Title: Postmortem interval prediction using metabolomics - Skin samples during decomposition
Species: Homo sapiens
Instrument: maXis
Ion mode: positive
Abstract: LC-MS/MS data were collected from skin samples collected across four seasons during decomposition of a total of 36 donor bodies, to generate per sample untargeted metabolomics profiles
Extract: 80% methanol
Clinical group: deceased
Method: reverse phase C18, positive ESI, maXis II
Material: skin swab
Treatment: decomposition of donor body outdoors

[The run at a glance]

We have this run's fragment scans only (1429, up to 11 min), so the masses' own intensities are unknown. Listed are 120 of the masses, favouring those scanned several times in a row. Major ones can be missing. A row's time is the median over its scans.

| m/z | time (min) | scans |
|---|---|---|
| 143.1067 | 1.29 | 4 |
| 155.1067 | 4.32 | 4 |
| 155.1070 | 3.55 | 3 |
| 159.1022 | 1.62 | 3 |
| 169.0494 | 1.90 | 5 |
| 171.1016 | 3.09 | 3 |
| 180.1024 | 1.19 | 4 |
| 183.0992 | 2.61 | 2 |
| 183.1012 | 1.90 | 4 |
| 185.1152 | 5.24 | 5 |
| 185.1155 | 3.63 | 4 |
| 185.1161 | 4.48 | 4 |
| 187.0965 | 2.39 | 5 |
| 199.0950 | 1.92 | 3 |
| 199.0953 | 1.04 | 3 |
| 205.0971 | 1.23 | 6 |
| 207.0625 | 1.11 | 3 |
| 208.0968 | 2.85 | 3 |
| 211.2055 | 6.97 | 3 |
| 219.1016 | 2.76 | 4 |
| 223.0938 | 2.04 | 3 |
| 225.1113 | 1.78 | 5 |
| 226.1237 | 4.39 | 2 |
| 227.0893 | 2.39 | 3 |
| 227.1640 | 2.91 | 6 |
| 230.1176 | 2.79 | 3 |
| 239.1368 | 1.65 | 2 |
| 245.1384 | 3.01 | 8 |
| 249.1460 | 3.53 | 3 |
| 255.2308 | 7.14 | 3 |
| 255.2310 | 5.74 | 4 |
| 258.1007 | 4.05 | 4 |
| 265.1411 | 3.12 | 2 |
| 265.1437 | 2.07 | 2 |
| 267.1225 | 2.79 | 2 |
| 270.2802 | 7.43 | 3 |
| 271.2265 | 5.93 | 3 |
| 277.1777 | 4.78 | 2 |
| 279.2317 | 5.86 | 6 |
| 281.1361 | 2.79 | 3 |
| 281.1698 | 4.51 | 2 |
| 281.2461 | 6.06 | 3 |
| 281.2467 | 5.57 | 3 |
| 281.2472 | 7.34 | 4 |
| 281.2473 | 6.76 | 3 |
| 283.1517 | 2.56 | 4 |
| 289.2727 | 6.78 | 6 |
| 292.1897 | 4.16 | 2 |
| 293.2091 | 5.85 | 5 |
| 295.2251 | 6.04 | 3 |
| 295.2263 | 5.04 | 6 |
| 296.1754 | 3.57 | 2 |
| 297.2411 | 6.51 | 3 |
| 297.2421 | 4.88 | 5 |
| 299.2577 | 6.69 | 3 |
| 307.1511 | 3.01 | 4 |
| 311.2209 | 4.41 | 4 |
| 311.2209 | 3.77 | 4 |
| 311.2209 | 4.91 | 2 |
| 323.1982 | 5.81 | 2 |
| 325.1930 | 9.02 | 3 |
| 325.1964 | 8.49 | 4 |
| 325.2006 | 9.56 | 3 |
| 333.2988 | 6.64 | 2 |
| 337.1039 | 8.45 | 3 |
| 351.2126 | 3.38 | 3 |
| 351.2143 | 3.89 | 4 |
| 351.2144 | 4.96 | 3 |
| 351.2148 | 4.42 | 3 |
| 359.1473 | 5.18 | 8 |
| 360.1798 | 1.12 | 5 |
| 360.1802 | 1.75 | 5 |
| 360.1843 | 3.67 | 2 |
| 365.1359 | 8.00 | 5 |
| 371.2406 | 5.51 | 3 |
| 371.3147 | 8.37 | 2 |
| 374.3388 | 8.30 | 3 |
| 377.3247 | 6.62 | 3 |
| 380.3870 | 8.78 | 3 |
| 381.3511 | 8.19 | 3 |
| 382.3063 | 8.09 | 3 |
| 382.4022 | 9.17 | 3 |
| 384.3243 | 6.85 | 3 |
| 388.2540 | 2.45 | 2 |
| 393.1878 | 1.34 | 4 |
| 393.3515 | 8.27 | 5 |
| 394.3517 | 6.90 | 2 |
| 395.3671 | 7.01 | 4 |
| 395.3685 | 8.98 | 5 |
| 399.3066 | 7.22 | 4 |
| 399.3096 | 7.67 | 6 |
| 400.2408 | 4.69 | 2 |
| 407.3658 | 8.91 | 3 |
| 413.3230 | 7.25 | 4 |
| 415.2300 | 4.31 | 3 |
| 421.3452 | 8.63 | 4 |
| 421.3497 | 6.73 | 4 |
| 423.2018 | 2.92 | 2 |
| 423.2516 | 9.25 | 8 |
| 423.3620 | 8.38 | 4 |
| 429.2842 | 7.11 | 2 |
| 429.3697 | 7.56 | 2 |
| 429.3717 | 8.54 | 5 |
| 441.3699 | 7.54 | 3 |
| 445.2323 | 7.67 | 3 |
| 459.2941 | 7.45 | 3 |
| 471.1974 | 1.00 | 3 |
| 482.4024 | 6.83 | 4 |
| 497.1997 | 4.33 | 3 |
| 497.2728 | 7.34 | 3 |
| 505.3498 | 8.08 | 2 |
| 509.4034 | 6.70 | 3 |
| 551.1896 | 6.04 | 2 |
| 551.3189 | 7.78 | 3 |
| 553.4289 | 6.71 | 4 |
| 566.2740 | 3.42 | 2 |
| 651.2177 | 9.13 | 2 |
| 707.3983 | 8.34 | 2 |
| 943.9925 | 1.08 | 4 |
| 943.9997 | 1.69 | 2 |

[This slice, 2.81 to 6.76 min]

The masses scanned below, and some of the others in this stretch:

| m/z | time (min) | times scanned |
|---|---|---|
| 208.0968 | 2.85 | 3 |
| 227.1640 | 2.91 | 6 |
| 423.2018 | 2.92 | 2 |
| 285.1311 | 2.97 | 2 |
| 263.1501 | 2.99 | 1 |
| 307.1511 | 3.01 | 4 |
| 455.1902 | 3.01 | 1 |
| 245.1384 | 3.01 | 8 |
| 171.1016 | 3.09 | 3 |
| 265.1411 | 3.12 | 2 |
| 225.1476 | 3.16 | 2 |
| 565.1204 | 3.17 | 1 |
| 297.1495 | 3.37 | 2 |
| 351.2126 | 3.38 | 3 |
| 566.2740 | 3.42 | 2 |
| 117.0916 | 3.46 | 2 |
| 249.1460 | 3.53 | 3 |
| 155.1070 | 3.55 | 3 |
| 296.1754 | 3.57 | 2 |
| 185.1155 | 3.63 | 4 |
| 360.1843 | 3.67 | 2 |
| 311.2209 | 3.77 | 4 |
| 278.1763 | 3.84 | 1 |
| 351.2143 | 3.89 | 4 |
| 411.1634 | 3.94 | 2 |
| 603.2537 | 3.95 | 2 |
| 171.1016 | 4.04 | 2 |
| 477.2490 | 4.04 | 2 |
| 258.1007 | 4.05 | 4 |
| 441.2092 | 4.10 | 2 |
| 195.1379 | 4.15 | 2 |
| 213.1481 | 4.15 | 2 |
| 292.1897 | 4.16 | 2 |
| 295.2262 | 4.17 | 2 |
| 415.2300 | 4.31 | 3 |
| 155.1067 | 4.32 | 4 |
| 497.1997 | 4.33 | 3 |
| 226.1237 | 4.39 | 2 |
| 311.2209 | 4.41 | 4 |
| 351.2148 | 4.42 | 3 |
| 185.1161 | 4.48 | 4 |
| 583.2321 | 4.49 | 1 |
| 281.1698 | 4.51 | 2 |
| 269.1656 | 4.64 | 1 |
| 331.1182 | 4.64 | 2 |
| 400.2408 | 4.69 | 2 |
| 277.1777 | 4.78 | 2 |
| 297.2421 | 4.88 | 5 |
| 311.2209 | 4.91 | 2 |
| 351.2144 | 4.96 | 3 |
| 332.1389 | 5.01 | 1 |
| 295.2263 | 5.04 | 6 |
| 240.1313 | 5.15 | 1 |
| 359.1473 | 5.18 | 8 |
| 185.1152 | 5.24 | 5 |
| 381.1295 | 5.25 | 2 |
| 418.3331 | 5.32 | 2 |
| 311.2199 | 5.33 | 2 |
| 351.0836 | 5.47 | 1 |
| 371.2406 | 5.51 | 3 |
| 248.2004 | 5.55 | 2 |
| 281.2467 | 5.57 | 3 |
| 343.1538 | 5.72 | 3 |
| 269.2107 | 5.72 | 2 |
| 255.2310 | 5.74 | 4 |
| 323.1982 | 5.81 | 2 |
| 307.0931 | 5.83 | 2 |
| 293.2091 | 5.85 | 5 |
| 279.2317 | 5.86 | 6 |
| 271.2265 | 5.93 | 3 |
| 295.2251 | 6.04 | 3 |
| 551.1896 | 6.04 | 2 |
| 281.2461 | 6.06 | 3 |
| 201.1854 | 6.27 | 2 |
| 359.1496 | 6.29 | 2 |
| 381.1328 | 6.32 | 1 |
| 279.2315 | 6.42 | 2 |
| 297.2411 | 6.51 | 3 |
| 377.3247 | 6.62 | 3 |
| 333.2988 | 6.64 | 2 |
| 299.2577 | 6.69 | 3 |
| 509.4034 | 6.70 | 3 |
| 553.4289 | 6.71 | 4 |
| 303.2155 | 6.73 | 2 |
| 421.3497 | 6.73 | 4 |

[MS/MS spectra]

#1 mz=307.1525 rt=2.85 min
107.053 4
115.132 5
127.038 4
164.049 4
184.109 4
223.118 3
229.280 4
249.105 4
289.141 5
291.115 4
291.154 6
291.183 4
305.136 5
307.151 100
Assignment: Tentative composition C15H24NaO5+. The call may need more than this one scan.

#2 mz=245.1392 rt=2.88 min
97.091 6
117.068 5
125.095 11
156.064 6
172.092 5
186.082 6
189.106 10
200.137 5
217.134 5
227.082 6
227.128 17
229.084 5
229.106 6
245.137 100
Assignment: Composition C12H21O5+; not identified further. A better scan would help confirm this.

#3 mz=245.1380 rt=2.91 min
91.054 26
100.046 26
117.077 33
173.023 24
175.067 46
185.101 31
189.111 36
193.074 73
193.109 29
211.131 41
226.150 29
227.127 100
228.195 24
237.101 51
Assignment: Neutral losses: H2O to 227.127. No formula scored well. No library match.

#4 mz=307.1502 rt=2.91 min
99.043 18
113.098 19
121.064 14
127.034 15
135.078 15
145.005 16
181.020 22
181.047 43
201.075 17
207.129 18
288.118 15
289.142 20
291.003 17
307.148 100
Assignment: Tentative composition C15H24NaO5+. The call may need more than this one scan.

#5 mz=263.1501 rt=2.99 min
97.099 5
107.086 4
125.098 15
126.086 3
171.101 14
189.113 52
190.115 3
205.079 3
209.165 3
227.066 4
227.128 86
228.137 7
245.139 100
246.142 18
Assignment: Tentatively the lipid MG 9:1;O2 (C12H22O6, [M+H]+).
Peak assignments:
- 171.101 = C9H15O3+ loss of C3H8O3
- 189.113 = C9H17O4+ loss of C3H6O2
- 227.128 = C12H19O4+ loss of 2 H2O
- 245.139 = C12H21O5+ loss of H2O

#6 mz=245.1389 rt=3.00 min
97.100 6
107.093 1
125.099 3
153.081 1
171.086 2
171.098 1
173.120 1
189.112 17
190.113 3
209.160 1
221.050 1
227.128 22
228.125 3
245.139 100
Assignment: Appears at about the same time as scan 5, and together they fit one molecule, C12H22O6, as [M+H]+ there and [M+H-H2O]+ here. So this ion is probably C12H21O5+.
Peak assignments:
- 97.100 = C7H13+
- 189.112 = C9H17O4+ loss of C3H4O
- 227.128 = C12H19O4+ loss of H2O
- 245.139 = C12H21O5+ (precursor)

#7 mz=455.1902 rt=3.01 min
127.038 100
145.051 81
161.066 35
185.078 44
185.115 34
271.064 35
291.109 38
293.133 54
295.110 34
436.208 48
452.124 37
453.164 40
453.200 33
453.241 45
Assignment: No formula scored well. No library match.

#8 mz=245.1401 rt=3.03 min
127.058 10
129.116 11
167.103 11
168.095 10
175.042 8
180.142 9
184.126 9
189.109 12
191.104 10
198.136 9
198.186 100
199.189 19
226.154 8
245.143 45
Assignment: Appears at about the same time as scan 5, and together they fit one molecule, C12H22O6, as [M+H]+ there and [M+H-H2O]+ here. So this ion is probably C12H21O5+.

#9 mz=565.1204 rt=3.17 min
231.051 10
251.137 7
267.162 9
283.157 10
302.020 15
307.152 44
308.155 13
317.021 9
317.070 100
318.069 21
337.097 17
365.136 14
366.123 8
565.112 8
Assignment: Tentative composition C25H25O15+.
Peak assignments:
- 231.051 = C9H11O7+
- 317.070 = C9H17O12+
- 365.136 = C22H21O5+

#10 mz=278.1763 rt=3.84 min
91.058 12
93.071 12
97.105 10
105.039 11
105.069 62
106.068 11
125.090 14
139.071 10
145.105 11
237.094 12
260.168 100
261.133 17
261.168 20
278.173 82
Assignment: Tentative composition C16H24NO3+. A better scan would help confirm this.

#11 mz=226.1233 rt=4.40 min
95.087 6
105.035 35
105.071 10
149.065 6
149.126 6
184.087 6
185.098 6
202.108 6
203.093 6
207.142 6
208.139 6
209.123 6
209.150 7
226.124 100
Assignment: Ranked ion formulas (unconfirmed): C15H16NO+, score 0.78. If right, neutral C15H15NO, [M+H]+. If C15H16NO+: assigned ions: 185.098 C13H13O+, 105.071 C8H9+, 105.035 C7H5O+, 95.087 C7H11+. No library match.

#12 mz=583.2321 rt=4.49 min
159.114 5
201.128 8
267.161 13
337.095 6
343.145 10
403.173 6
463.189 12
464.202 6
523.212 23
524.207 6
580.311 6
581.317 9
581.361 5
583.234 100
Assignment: Neutral losses: C2H4O2 to 523.212, C6H12O6 to 403.173. No formula scored well. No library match.

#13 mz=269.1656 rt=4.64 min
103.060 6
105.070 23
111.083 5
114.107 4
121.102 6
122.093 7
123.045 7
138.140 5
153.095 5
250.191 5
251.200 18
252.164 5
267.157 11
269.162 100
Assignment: Fragments with one fitting formula: 121.102 C9H13+. No formula scored well. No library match.

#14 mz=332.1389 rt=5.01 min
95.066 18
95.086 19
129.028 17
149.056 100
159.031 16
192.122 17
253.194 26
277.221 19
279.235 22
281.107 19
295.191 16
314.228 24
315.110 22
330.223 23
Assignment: Tentative composition C17H19FN3O3+. The call may need more than this one scan. Much of the strong signal is not assigned to this ion.

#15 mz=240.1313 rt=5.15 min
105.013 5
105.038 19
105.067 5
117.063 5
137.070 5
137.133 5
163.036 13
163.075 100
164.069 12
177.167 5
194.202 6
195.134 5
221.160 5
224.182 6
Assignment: Tentative composition C13H19O4+. What was isolated is the M+1 isotope of that ion.

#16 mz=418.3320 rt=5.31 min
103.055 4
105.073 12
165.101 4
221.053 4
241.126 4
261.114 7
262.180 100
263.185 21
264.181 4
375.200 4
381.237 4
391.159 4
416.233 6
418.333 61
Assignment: Ranked ion formulas (unconfirmed): C26H44NO3+, score 0.28. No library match.

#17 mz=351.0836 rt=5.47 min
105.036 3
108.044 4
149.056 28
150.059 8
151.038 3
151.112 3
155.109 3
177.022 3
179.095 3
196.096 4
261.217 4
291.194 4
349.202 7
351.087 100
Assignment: Tentative composition C18H16NaO6+.

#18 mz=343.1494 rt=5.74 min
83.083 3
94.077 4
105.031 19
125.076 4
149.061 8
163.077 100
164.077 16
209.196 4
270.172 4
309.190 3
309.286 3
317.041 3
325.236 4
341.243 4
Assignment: [M+H]+ of C20H22O5; a weak lead is Di(propylene glycol) dibenzoate, CC(COCC(C)OC(=O)c1ccccc1)OC(=O)c1ccccc1 or something close to it. A better scan would help confirm this.
Possible structures for C20H22O5 [M+H]+ (probability):
- Di(propylene glycol) dibenzoate, CC(COCC(C)OC(=O)c1ccccc1)OC(=O)c1ccccc1: 35%
- 2-(2-benzoyloxypropoxy)propyl benzoate, CC(COC(=O)c1ccccc1)OCC(C)OC(=O)c1ccccc1: 7%
- 3-(3-benzoyloxypropoxy)propyl benzoate, O=C(OCCCOCCCOC(=O)c1ccccc1)c1ccccc1: 6%
- not listed: 52%
Peak assignments:
- 149.061 = C9H9O2+
- 163.077 = C10H11O2+

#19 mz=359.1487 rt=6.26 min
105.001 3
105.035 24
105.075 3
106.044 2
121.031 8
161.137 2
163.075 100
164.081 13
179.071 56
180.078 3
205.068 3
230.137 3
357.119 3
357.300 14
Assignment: C20H23O6+; most likely C20H22O6 as [M+H]+. No structure assigned. A better scan would help confirm this.
Peak assignments:
- 105.035 = C7H5O+
- 163.075 = C10H11O2+
- 179.071 = C10H11O3+

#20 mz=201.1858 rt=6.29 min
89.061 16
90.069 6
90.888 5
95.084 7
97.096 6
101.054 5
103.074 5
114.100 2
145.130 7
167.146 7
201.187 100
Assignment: [M+H]+ of C12H24O2; a weak lead is Dodecanoic acid, CCCCCCCCCCCC(=O)O or something close to it.
Peak assignments:
- 95.084 = C7H11+
- 103.074 = C5H11O2+ loss of C7H14
- 201.187 = C12H25O2+ (precursor)

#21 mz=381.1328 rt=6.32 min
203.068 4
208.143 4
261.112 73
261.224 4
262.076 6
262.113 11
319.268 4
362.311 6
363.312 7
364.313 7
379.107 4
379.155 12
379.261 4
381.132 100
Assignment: Comes out with scan 19, and the two masses fit one molecule, C20H22O6, as [M+H]+ there and [M+Na]+ here. The ion is then C20H22NaO6+.

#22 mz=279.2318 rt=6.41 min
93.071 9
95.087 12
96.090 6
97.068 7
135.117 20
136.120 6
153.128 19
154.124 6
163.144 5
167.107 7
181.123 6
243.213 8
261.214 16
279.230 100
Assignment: Tentative composition C18H31O2+.

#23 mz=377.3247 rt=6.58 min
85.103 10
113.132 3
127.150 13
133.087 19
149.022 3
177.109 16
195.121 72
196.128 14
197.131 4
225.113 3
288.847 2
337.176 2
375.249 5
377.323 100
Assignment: C21H45O5+; most likely C21H44O5 as [M+H]+. No structure assigned. A better scan would help confirm this.
Possible structures for C21H44O5 [M+H]+ (probability):
- 2-[2-[2-(2-tridecoxyethoxy)ethoxy]ethoxy]ethanol, CCCCCCCCCCCCCOCCOCCOCCOCCO: 31%
- 2-[2-[2-(2-tridecan-6-yloxyethoxy)ethoxy]ethoxy]ethanol, CCCCCCCC(CCCCC)OCCOCCOCCOCCO: 4%
- 2-[2-[2-(2-tridecan-7-yloxyethoxy)ethoxy]ethoxy]ethanol, CCCCCCC(CCCCCC)OCCOCCOCCOCCO: 3%
- not listed: 62%
Peak assignments:
- 195.121 = C8H19O5+
- 377.323 = C21H45O5+ (precursor)

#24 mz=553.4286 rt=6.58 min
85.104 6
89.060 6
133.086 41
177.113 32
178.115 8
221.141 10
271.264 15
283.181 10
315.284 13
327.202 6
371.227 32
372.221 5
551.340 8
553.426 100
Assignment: C29H61O9+; most likely C29H60O9 as [M+H]+. No structure assigned. Likely class: Organooxygen compounds.
Possible structures for C29H60O9 [M+H]+ (probability):
- CCCCCCCCCCCCCOCCOCCOCCOCCOCCOCCOCCOCCO: 36%
- CC(C)CCCCCCCCCCOCCOCCOCCOCCOCCOCCOCCOCCO: 5%
- not listed: 59%
Peak assignments:
- 89.060 = C4H9O2+
- 133.086 = C6H13O3+
- 177.113 = C8H17O4+
- 221.141 = C10H21O5+
- 271.264 = C17H35O2+
- 327.202 = C14H31O8+
- 371.227 = C16H35O9+
- 553.426 = C29H61O9+ (precursor)

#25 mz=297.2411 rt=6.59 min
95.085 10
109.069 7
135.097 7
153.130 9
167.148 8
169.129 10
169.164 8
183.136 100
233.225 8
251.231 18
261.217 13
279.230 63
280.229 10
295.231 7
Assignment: Composition C18H33O3+; not identified further. A better scan would help confirm this. Much of the strong signal is not assigned to this ion.

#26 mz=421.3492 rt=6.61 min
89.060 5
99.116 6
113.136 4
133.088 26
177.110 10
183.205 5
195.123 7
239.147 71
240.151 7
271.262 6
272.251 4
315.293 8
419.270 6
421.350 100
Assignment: C23H49O6+; most likely C23H48O6 as [M+H]+. No structure assigned. A better scan would help confirm this.
Peak assignments:
- 99.116 = C7H15+
- 195.123 = C8H19O5+
- 239.147 = C10H23O6+
- 271.262 = C17H35O2+
- 315.293 = C19H39O3+
- 421.350 = C23H49O6+ (precursor)

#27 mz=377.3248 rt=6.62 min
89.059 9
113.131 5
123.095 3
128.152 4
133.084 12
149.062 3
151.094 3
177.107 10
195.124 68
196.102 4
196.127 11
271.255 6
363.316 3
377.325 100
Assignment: C21H45O5+; most likely C21H44O5 as [M+H]+. No structure assigned. A better scan would help confirm this.
Possible structures for C21H44O5 [M+H]+ (probability):
- 2-[2-[2-(2-tridecoxyethoxy)ethoxy]ethoxy]ethanol, CCCCCCCCCCCCCOCCOCCOCCOCCO: 31%
- 2-[2-[2-(2-tridecan-6-yloxyethoxy)ethoxy]ethoxy]ethanol, CCCCCCCC(CCCCC)OCCOCCOCCOCCO: 5%
- 2-[2-[2-(2-tridecan-5-yloxyethoxy)ethoxy]ethoxy]ethanol, CCCCCCCCC(CCCC)OCCOCCOCCOCCO: 4%
- 1-[2-[2-[2-(2-pentoxyethoxy)ethoxy]ethoxy]ethoxy]octane, CCCCCCCCOCCOCCOCCOCCOCCCCC: 3%
- 1-[2-[2-[2-(2-hexoxyethoxy)ethoxy]ethoxy]ethoxy]heptane, CCCCCCCOCCOCCOCCOCCOCCCCCC: 3%
- not listed: 54%
Peak assignments:
- 113.131 = C8H17+
- 195.124 = C8H19O5+
- 377.325 = C21H45O5+ (precursor)

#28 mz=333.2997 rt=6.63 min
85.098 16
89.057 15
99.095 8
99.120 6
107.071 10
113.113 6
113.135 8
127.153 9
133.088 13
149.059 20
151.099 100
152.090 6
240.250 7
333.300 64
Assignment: Tentative composition C19H41O4+. A better scan would help confirm this. Much of the strong signal is not assigned to this ion.

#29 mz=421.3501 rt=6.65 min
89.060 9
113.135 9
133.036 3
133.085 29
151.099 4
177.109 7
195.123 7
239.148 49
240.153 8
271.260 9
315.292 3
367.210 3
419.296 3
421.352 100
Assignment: C23H49O6+; most likely C23H48O6 as [M+H]+. No structure assigned. Likely class: Organooxygen compounds.
Possible structures for C23H48O6 [M+H]+ (probability):
- 2-[2-[2-[2-(2-tridecoxyethoxy)ethoxy]ethoxy]ethoxy]ethanol, CCCCCCCCCCCCCOCCOCCOCCOCCOCCO: 38%
- CCCCCCCC(CCCCC)OCCOCCOCCOCCOCCO: 5%
- CCCCCCCOCCOCCOCCOCCOCCOCCCCCC: 4%
- CCCCCCCCC(CCCC)OCCOCCOCCOCCOCCO: 3%
- not listed: 50%
Peak assignments:
- 195.123 = C8H19O5+
- 239.148 = C10H23O6+
- 271.260 = C17H35O2+
- 315.292 = C19H39O3+
- 421.352 = C23H49O6+ (precursor)

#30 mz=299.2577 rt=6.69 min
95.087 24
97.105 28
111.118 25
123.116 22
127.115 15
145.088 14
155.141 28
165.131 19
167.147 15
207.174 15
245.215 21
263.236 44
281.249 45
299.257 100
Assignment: Composition C18H35O3+; not identified further.

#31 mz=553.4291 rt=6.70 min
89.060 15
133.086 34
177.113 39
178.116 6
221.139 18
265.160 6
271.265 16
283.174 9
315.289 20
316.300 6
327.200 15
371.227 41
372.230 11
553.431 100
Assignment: C29H61O9+; most likely C29H60O9 as [M+H]+. No structure assigned. Likely class: Organooxygen compounds.
Peak assignments:
- 89.060 = C4H9O2+
- 133.086 = C6H13O3+
- 177.113 = C8H17O4+
- 221.139 = C10H21O5+
- 271.265 = C17H35O2+
- 283.174 = C12H27O7+
- 315.289 = C19H39O3+
- 327.200 = C14H31O8+
- 371.227 = C16H35O9+
- 553.431 = C29H61O9+ (precursor)

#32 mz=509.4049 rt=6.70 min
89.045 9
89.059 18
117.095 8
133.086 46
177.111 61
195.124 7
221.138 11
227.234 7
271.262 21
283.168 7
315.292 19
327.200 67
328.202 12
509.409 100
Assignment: C27H57O8+; most likely C27H56O8 as [M+H]+. No structure assigned. A better scan would help confirm this.
Possible structures for C27H56O8 [M+H]+ (probability):
- CCCCCCCCCCCCCOCCOCCOCCOCCOCCOCCOCCO: 22%
- CC(C)CCCCCCCCCCOCCOCCOCCOCCOCCOCCOCCO: 9%
- not listed: 69%
Peak assignments:
- 195.124 = C8H19O5+
- 271.262 = C17H35O2+
- 315.292 = C19H39O3+
- 327.200 = C14H31O8+
- 509.409 = C27H57O8+ (precursor)

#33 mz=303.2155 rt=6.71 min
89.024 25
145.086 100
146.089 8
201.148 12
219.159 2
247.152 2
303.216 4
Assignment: C16H31O5+; most likely C16H30O5 as [M+H]+. No structure assigned.
Possible structures for C16H30O5 [M+H]+ (probability):
- dibutyl 2-butoxybutanedioate, CCCCOC(=O)CC(OCCCC)C(=O)OCCCC: 50%
- bis(2-methylpropyl) 2-(2-methylpropoxy)butanedioate, CC(C)COC(=O)CC(OCC(C)C)C(=O)OCC(C)C: 15%
- not listed: 35%
Peak assignments:
- 89.024 = C3H5O3+
- 145.086 = C7H13O3+
- 201.148 = C11H21O3+
- 303.216 = C16H31O5+ (precursor)

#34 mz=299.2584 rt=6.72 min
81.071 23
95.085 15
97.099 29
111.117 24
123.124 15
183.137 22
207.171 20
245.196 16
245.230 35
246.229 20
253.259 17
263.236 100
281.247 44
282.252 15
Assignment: Neutral losses: H2O to 281.247. Fragments with one fitting formula: 111.117 C8H15+, 97.099 C7H13+, 81.071 C6H9+. No formula scored well. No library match.

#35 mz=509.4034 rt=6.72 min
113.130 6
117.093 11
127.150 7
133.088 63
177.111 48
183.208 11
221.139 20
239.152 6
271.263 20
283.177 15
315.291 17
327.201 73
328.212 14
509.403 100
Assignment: C27H57O8+; most likely C27H56O8 as [M+H]+. No structure assigned.
Possible structures for C27H56O8 [M+H]+ (probability):
- CCCCCCCCCCCCCOCCOCCOCCOCCOCCOCCOCCO: 27%
- CC(C)CCCCCCCCCCOCCOCCOCCOCCOCCOCCOCCO: 11%
- not listed: 62%
Peak assignments:
- 127.150 = C9H19+
- 239.152 = C10H23O6+
- 271.263 = C17H35O2+
- 283.177 = C12H27O7+
- 315.291 = C19H39O3+
- 327.201 = C14H31O8+
- 509.403 = C27H57O8+ (precursor)

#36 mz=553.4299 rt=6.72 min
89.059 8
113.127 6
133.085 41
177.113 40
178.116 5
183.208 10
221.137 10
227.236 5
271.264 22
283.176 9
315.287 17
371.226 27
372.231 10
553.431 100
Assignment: Tentative composition C29H61O9+. A better scan would help confirm this.
Possible structures for C29H60O9 [M+H]+ (probability):
- CCCCCCCCCCCCCOCCOCCOCCOCCOCCOCCOCCOCCO: 10%
- CC(C)CCCCCCCCCCOCCOCCOCCOCCOCCOCCOCCOCCO: 8%
- not listed: 82%
Peak assignments:
- 89.059 = C4H9O2+
- 133.085 = C6H13O3+
- 177.113 = C8H17O4+
- 221.137 = C10H21O5+
- 227.236 = C15H31O+
- 271.264 = C17H35O2+
- 283.176 = C12H27O7+
- 315.287 = C19H39O3+
- 371.226 = C16H35O9+
- 553.431 = C29H61O9+ (precursor)

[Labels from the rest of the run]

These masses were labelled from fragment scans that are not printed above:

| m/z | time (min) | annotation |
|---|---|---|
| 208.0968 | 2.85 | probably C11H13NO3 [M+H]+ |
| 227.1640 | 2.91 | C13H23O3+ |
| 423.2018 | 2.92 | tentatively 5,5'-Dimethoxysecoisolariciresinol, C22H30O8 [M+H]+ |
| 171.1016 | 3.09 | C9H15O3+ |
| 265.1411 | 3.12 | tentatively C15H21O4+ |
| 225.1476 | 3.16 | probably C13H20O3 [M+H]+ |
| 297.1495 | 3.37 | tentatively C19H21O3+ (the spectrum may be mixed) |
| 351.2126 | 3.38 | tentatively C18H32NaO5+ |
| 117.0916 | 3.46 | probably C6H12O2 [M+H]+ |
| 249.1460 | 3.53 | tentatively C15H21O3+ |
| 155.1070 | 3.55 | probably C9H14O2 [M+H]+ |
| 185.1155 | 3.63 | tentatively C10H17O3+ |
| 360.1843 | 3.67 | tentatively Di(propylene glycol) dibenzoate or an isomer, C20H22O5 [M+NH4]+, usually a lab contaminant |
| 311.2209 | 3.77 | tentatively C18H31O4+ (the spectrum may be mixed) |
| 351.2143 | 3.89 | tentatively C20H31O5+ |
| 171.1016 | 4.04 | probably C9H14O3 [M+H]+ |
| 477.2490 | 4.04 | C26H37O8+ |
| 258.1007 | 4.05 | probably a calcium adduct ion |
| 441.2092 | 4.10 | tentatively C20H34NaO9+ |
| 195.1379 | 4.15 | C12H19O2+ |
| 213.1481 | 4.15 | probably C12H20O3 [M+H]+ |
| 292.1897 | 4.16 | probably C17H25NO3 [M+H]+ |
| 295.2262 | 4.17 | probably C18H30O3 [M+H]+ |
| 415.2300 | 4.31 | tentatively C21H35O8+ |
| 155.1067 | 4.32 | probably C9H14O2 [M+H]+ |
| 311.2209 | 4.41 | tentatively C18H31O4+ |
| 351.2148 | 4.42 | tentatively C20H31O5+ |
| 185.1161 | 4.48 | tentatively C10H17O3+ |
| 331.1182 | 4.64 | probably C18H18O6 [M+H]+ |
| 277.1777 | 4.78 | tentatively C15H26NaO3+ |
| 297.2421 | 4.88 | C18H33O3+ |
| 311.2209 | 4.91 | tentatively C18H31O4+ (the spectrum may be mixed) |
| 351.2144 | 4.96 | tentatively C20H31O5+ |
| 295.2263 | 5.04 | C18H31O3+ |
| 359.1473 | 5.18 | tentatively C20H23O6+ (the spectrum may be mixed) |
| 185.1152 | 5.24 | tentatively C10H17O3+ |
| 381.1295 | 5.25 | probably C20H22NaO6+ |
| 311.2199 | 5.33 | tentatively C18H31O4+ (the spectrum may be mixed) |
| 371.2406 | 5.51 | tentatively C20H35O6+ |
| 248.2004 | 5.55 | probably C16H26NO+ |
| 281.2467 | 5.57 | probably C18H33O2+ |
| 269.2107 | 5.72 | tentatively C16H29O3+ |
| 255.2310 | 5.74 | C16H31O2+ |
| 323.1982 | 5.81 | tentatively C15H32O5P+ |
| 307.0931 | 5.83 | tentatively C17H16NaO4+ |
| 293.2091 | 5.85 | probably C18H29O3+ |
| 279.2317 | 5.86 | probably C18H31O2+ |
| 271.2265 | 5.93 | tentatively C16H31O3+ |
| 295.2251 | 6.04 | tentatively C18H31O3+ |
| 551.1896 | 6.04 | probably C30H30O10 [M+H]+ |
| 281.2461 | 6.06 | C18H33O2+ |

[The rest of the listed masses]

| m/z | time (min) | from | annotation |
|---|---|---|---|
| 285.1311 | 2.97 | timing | probably [M+Na]+ of the molecule that gives 263.1501 (tentatively MG 9:1;O2) |
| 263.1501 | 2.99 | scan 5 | tentatively MG 9:1;O2, C12H22O6 [M+H]+ |
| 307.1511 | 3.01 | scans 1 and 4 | tentatively C15H24NaO5+ |
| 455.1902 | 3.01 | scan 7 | not assigned |
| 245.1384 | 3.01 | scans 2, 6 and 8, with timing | probably [M+H-H2O]+ of the molecule that gives 263.1501 (tentatively MG 9:1;O2) |
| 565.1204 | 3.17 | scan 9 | tentatively C25H25O15+ |
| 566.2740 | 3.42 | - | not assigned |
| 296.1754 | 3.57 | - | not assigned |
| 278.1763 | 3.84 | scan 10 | tentatively C16H24NO3+ |
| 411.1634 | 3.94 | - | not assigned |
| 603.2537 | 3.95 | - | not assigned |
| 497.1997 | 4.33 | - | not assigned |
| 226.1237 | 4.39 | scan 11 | not assigned |
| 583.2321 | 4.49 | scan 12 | not assigned |
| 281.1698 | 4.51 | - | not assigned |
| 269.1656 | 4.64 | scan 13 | not assigned |
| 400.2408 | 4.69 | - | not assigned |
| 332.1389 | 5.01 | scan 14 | tentatively C17H19FN3O3+ (the spectrum may be mixed) |
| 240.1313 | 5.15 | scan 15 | perhaps an isotope peak of C13H19O4+ |
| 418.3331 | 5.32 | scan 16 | not assigned |
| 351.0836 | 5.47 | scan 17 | tentatively C18H16NaO6+ |
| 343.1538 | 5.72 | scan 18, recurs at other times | tentatively Di(propylene glycol) dibenzoate or an isomer, C20H22O5 [M+H]+, usually a lab contaminant (perhaps background, or a peak's tail) |
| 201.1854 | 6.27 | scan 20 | tentatively Dodecanoic acid or an isomer, C12H24O2 [M+H]+ |
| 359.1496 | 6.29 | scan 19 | probably C20H22O6 [M+H]+ |
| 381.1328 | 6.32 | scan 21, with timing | probably [M+Na]+ of the molecule that gives 359.1496 (C20H22O6) |
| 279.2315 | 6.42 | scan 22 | tentatively C18H31O2+ |
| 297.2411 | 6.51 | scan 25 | probably C18H33O3+ (the spectrum may be mixed) |
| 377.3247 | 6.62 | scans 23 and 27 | probably C21H44O5 [M+H]+ |
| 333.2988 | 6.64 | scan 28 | tentatively C19H41O4+ (the spectrum may be mixed) |
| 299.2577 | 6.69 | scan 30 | probably C18H35O3+ |
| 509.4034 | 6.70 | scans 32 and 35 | probably C27H56O8 [M+H]+ |
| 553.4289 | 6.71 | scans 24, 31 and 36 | probably C29H60O9 [M+H]+ |
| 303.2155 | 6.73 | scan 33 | probably C16H30O5 [M+H]+ |
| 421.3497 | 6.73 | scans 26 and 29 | probably C23H48O6 [M+H]+ |

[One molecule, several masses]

- At 2.99 min, 3 masses probably come from one molecule, tentatively MG 9:1;O2 (C12H22O6): 263.1501 [M+H]+, 285.1311 [M+Na]+ and 245.1384 [M+H-H2O]+.
- At 6.29 min, 2 masses probably come from one molecule, C20H22O6: 359.1496 [M+H]+ and 381.1328 [M+Na]+.